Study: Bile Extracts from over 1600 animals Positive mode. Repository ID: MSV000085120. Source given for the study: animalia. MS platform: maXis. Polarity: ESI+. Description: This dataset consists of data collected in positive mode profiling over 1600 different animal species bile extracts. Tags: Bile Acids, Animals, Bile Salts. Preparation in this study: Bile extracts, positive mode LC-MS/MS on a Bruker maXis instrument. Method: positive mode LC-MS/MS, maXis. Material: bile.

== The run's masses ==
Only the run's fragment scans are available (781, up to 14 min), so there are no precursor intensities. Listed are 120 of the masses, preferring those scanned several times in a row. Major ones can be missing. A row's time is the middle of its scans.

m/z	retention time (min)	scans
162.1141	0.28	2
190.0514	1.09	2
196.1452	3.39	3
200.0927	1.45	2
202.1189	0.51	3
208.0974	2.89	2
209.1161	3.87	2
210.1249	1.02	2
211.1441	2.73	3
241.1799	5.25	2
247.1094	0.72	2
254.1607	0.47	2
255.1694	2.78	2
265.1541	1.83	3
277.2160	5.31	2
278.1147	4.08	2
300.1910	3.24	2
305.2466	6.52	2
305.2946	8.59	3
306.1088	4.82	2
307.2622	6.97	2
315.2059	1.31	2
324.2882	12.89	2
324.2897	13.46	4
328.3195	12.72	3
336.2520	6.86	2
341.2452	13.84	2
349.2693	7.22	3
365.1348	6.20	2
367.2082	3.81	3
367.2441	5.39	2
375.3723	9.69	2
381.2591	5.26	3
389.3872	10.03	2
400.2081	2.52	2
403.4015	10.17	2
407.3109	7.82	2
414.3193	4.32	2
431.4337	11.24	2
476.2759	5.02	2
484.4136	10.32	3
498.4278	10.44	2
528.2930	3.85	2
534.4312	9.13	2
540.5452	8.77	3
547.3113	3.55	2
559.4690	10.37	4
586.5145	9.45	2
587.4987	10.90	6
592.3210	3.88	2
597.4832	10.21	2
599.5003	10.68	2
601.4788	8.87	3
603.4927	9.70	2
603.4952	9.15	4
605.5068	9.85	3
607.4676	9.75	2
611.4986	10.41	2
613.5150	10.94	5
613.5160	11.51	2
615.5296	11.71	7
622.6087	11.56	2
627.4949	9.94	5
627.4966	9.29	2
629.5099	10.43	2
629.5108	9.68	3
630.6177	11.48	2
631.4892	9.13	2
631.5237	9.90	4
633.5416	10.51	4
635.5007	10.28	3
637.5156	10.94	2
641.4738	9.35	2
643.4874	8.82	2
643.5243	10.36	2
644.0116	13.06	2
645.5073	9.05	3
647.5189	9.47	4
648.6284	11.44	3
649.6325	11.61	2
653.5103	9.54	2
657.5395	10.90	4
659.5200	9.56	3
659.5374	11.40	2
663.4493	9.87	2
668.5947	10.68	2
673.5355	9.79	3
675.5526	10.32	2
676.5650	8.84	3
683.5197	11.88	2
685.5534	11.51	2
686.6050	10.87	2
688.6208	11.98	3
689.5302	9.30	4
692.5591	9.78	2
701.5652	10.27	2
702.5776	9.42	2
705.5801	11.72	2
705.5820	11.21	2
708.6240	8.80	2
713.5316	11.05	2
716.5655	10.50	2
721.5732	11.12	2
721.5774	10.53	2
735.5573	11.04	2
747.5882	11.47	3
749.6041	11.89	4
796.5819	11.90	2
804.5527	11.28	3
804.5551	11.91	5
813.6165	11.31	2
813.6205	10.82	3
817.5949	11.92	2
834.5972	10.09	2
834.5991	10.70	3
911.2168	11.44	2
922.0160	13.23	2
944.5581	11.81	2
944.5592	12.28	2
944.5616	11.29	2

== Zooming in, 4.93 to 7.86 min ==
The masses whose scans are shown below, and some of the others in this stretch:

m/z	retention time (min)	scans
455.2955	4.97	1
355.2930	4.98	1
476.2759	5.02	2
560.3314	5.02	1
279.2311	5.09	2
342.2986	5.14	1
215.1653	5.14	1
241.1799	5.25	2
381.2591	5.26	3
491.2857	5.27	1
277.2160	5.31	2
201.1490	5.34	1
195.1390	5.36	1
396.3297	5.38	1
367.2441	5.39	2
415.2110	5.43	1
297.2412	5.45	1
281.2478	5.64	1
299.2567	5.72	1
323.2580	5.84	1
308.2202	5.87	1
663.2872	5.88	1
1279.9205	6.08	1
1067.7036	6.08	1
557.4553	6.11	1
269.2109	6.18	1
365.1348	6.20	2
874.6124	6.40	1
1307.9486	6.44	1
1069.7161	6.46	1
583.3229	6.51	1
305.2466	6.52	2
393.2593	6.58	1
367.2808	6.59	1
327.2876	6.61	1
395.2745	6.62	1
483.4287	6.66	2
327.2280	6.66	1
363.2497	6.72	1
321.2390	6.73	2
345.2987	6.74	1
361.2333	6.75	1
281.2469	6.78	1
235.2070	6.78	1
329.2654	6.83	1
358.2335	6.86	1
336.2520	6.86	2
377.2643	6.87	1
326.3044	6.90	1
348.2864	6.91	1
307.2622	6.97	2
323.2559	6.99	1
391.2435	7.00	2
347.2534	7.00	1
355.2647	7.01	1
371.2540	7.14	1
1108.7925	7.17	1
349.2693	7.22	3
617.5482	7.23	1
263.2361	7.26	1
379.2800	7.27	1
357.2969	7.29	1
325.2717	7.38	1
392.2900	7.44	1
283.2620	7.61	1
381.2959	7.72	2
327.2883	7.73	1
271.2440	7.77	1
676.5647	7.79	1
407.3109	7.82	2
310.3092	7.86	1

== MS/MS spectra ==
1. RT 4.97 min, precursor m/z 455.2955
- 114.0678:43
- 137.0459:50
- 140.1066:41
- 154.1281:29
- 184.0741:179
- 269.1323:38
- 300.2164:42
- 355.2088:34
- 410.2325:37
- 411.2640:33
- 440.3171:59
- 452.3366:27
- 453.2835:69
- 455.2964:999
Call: No formula scored well. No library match.

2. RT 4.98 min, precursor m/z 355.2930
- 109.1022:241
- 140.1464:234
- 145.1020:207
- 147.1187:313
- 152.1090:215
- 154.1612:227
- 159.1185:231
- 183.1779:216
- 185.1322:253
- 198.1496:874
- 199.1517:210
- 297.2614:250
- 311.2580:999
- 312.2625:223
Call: Fragments with one fitting formula: 109.1022 C8H13+. No formula scored well. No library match.

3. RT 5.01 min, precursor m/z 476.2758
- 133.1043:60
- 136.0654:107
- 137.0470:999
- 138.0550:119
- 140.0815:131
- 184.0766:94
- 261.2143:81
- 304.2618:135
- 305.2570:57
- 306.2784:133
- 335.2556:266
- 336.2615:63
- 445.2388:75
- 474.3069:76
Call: Ion formula probably C23H43NO7P+. This scan alone may not settle the call. (p = 0.72).
Annotated peaks:
- 138.0550 = C7H8NO2+
- 184.0766 = C12H10NO+
- 304.2618 = C20H34NO+ loss of C3H9O6P
- 306.2784 = C20H36NO+ loss of C3H7O6P
- 335.2556 = C21H35O3+ loss of C2H8NO4P

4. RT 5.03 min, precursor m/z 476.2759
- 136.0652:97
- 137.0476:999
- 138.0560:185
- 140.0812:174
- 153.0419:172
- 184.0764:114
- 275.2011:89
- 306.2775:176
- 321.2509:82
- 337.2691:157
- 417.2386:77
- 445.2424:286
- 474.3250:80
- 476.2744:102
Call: Ion formula probably C23H43NO7P+. This scan alone may not settle the call. (p = 0.72).
Annotated peaks:
- 138.0560 = C7H8NO2+
- 184.0764 = C12H10NO+
- 275.2011 = C18H27O2+
- 306.2775 = C20H36NO+ loss of C3H7O6P
- 417.2386 = C21H38O6P+ loss of C2H5NO
- 476.2744 = C23H43NO7P+ precursor

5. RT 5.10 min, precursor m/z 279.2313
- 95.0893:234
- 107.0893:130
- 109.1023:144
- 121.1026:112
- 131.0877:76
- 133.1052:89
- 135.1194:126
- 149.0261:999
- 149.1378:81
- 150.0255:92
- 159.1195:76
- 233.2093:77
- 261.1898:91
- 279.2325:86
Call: Ion formula probably C18H31O2+. Much of the strong signal is not assigned to this ion.

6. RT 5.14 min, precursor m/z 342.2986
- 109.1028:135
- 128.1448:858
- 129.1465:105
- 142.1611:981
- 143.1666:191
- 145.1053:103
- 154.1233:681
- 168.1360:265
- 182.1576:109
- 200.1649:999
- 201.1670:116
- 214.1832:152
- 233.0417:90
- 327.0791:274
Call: Ion formula probably C20H40NO3+.

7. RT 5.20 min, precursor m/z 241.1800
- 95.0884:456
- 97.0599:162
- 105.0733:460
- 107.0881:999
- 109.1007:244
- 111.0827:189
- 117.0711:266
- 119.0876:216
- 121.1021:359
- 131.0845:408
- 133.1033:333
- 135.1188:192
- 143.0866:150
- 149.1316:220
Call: Ion formula probably C14H25O3+. Much of the strong signal is not assigned to this ion.

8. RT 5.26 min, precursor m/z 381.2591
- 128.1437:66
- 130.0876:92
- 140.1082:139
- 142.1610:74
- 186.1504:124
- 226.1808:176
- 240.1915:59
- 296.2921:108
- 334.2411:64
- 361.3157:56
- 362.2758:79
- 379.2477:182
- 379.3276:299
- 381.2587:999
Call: Fragments with one fitting formula: 140.1082 C8H14NO+, 130.0876 C6H12NO2+, 128.1437 C8H18N+. No formula scored well. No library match.

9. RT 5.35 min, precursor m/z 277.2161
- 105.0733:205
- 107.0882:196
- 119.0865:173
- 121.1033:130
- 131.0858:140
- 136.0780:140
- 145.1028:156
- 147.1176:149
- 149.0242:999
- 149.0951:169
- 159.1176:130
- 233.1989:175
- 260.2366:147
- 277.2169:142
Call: Ion formula probably C18H29O2+. Much of the strong signal is not assigned to this ion.

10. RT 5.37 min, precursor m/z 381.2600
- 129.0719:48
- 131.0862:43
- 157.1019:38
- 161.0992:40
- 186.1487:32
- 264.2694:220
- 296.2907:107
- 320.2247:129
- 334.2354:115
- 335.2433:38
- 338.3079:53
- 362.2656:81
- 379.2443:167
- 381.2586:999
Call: Fragments with one fitting formula: 131.0862 C10H11+. No formula scored well. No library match.

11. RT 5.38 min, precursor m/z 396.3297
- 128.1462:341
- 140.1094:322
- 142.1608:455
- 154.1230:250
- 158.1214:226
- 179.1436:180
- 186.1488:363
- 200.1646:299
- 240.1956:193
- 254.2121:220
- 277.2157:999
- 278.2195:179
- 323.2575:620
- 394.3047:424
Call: Tentatively the lipid FA 18:2 amide of ornithine (C23H42N2O3, [M+H]+). The selected precursor is its M+1 isotope peak. (p = 0.52)

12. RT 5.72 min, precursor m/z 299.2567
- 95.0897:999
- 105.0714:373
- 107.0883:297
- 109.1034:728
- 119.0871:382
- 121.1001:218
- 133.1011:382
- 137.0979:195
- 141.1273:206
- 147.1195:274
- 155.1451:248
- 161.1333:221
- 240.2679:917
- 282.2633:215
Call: Ion formula probably C18H35O3+. Much of the strong signal is not assigned to this ion.

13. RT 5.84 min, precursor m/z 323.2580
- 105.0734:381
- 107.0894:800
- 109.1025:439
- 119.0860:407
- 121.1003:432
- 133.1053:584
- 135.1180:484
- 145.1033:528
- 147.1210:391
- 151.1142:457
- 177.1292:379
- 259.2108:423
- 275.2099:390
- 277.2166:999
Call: Ion formula probably C20H35O3+. Much of the strong signal is not assigned to this ion.

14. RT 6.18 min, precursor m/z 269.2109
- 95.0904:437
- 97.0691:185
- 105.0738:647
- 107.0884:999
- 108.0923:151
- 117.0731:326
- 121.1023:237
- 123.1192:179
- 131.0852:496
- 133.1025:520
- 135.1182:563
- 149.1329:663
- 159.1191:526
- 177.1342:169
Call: Ion formula probably C16H29O3+. Much of the strong signal is not assigned to this ion.

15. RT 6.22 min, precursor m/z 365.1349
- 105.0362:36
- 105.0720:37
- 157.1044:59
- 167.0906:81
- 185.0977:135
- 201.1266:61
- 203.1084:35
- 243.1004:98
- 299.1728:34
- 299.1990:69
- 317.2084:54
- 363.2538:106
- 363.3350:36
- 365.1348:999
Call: Composition C20H22NaO5+; not identified further. Another ion of the same compound would help confirm this.

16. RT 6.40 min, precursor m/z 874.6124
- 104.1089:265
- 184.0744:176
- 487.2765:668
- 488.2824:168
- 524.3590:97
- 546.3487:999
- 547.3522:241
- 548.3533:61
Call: Likely formula C50H81NO10 ([M+NH4]+, ion C50H85N2O10+). The selected precursor is its M+1 isotope peak. (p = 0.76)

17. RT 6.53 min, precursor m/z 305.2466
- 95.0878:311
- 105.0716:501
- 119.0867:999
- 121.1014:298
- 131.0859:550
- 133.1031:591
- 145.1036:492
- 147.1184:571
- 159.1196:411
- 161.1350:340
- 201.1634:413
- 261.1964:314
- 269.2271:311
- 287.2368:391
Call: Likely formula C20H32O2 ([M+H]+, ion C20H33O2+). Much of the strong signal is not assigned to this ion.

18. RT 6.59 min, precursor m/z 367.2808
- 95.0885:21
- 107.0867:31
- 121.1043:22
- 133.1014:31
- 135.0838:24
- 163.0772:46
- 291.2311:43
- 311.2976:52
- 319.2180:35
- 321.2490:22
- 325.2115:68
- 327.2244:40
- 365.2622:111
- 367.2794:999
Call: Fragments with one fitting formula: 133.1014 C10H13+, 107.0867 C8H11+. No formula scored well. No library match.

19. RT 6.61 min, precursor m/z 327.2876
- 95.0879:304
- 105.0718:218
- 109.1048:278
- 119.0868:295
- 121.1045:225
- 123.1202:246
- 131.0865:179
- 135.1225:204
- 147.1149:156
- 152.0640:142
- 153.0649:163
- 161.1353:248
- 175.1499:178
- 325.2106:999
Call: No formula scored well. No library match.

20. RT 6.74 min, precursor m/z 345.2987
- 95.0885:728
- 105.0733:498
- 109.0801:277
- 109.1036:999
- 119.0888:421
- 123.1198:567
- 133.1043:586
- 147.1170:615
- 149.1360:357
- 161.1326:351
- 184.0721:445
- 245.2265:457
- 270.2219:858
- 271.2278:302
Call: No formula scored well. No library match.

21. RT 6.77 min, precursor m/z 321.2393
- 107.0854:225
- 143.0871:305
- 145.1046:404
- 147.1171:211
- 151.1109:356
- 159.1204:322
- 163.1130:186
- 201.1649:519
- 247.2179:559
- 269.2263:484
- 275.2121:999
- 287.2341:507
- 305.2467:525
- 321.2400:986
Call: Ion formula probably C20H33O3+. This scan alone may not settle the call.

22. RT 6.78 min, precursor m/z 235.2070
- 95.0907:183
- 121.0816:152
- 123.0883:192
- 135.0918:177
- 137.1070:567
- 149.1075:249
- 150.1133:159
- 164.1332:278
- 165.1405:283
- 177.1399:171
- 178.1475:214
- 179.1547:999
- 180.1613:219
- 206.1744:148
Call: No formula scored well. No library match.

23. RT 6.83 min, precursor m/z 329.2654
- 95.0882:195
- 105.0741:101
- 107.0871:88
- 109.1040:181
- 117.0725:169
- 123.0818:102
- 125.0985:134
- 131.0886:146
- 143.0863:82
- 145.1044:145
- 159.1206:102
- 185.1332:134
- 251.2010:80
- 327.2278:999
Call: Ion formula probably C19H37O4+. This scan alone may not settle the call. Much of the strong signal is not assigned to this ion.

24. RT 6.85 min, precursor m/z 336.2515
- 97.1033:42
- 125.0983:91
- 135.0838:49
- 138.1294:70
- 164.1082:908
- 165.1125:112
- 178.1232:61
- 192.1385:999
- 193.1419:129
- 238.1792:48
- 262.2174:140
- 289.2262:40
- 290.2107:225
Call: Likely formula C20H33NO3 ([M+H]+, ion C20H34NO3+). (p = 0.90).
Annotated peaks:
- 164.1082 = C10H14NO+ loss of C10H20O2
- 178.1232 = C11H16NO+ loss of C9H18O2
- 192.1385 = C12H18NO+ loss of C8H16O2
- 238.1792 = C14H24NO2+ loss of C6H10O
- 262.2174 = C17H28NO+ loss of C3H6O2
- 290.2107 = C18H28NO2+ loss of C2H6O

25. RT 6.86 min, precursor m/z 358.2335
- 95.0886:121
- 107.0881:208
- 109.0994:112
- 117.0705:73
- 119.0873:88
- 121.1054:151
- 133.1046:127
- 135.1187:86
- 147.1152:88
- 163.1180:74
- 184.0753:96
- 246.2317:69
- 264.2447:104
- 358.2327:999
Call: Appears at about the same time as scan 24, and together they fit one molecule, C20H33NO3, as [M+H]+ there and [M+Na]+ here. Without that clue: Fragments with one fitting formula: 117.0705 C9H9+. No formula scored well. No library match.

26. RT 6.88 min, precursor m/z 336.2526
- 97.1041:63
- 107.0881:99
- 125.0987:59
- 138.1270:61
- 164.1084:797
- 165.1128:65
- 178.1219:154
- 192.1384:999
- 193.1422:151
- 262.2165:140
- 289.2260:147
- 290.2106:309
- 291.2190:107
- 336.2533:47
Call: Likely formula C20H33NO3 ([M+H]+, ion C20H34NO3+). (p = 0.88).
Annotated peaks:
- 138.1270 = C9H16N+ loss of C11H18O3
- 178.1219 = C11H16NO+ loss of C9H18O2
- 192.1384 = C12H18NO+ loss of C8H16O2
- 262.2165 = C17H28NO+ loss of C3H6O2
- 290.2106 = C18H28NO2+ loss of C2H6O
- 336.2533 = C20H34NO3+ precursor

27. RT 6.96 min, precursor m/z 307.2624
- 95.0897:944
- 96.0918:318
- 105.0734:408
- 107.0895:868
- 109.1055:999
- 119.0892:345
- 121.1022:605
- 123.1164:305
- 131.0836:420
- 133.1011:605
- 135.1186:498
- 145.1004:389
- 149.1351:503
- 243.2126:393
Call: Composition C20H35O2+; not identified further. Much of the strong signal is not assigned to this ion.

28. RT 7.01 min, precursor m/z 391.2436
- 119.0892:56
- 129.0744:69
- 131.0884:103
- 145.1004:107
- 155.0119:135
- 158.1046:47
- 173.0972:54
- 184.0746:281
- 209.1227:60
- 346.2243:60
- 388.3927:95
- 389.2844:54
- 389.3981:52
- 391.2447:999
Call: Mass differences fit CH3NO to 346.2243. No formula scored well. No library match.

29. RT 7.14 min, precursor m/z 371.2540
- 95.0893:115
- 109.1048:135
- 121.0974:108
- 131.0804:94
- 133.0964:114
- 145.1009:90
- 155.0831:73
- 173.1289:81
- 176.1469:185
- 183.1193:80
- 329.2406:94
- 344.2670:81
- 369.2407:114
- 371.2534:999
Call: Fragments with one fitting formula: 145.1009 C11H13+, 131.0804 C5H11N2O2+. No formula scored well. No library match.

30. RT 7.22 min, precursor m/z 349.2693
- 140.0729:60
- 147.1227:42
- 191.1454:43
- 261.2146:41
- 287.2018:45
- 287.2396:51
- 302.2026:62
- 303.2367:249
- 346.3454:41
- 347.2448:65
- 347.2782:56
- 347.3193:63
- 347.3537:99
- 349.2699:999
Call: Fragments with one fitting formula: 147.1227 C5H15N4O+. No formula scored well. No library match.

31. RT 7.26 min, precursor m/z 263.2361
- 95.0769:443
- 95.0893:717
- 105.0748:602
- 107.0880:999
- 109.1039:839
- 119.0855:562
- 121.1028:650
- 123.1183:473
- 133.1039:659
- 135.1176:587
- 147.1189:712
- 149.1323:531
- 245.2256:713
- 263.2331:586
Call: Mass differences fit H2O to 245.2256. Fragments with one fitting formula: 149.1323 C11H17+, 135.1176 C10H15+, 119.0855 C9H11+. No formula scored well. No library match.

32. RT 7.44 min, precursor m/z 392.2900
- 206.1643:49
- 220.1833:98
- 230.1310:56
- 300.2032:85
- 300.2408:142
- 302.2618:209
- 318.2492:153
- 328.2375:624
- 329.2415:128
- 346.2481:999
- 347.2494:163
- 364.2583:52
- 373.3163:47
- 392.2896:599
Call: Mass differences fit C2H6O to 346.2481. Tentative formulas, best first: C22H38N3O3+, score 0.23. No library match.

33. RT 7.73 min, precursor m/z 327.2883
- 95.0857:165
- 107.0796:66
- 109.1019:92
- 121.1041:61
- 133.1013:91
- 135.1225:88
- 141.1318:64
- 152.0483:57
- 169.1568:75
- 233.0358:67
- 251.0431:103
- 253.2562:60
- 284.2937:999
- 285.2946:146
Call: Fragments with one fitting formula: 109.1019 C8H13+, 95.0857 C7H11+. No formula scored well. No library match.

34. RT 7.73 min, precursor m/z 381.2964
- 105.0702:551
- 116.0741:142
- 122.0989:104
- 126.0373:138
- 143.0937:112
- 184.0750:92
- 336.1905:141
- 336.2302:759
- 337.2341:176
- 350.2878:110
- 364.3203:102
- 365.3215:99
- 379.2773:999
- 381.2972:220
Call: Composition C21H42NaO4+; not identified further. Another ion of the same compound would help confirm this.

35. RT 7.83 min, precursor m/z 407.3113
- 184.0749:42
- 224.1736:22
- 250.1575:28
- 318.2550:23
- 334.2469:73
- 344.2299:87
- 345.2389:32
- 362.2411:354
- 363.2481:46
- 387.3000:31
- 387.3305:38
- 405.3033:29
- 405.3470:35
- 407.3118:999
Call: Ion formula probably C23H44NaO4+. Another ion of the same compound would help confirm this.

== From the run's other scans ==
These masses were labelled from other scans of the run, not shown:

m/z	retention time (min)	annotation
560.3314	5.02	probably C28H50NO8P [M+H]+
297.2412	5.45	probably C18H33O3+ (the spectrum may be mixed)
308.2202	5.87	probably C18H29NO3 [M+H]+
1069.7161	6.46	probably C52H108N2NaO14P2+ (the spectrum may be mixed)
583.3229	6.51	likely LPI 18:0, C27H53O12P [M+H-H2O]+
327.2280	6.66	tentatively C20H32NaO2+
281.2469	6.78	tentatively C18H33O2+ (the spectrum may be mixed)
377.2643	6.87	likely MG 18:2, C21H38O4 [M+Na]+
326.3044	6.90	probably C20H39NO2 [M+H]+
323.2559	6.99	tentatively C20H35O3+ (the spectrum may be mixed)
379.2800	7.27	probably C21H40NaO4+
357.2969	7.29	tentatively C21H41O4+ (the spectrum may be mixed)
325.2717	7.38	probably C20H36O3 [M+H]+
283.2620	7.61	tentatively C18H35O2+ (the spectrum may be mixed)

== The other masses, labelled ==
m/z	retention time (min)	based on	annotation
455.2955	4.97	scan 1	unknown
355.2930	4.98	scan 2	unknown
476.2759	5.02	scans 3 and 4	tentatively C23H43NO7P+
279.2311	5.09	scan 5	tentatively C18H31O2+ (the spectrum may be mixed)
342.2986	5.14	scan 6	tentatively C20H40NO3+
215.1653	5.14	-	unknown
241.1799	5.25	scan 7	tentatively C14H25O3+ (the spectrum may be mixed)
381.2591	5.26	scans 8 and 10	unknown
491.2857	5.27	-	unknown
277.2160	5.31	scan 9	tentatively C18H29O2+ (the spectrum may be mixed)
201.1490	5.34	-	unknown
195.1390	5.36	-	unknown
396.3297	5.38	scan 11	perhaps an isotope peak of C23H43N2O3+
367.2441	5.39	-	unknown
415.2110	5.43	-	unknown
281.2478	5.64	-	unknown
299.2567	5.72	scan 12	tentatively C18H35O3+ (the spectrum may be mixed)
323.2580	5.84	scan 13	tentatively C20H35O3+ (the spectrum may be mixed)
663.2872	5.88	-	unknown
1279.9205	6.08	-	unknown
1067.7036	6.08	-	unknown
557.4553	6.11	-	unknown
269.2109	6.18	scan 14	tentatively C16H29O3+ (the spectrum may be mixed)
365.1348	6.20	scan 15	probably C20H22NaO5+
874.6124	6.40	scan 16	perhaps an isotope peak of C50H85N2O10+
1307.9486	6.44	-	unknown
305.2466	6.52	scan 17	probably C20H32O2 [M+H]+ (the spectrum may be mixed)
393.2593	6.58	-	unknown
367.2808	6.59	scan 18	unknown
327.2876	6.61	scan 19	unknown
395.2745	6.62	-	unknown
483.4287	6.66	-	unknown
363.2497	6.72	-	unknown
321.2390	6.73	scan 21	tentatively C20H33O3+
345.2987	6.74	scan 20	unknown
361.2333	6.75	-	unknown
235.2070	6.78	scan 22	unknown
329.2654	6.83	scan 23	tentatively C19H37O4+ (the spectrum may be mixed)
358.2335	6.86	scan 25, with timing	probably [M+Na]+ of the molecule that gives 336.2520 (C20H33NO3)
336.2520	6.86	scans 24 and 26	probably C20H33NO3 [M+H]+
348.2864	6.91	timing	probably [M+Na]+ of the molecule that gives 326.3044 (C20H39NO2)
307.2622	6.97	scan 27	probably C20H35O2+ (the spectrum may be mixed)
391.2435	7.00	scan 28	unknown
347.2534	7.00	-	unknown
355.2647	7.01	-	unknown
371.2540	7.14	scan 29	unknown
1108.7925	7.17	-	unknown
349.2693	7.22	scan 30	unknown
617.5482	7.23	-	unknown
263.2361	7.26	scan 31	unknown
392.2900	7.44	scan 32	unknown
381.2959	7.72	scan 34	probably C21H42NaO4+
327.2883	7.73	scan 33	unknown
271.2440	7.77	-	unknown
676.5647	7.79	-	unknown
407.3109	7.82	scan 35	tentatively C23H44NaO4+
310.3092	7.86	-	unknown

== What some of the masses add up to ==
- At 6.86 min, 2 masses probably come from one molecule, C20H33NO3: 336.2520 [M+H]+ and 358.2335 [M+Na]+.
- At 6.90 min, 2 masses probably come from one molecule, C20H39NO2: 326.3044 [M+H]+ and 348.2864 [M+Na]+.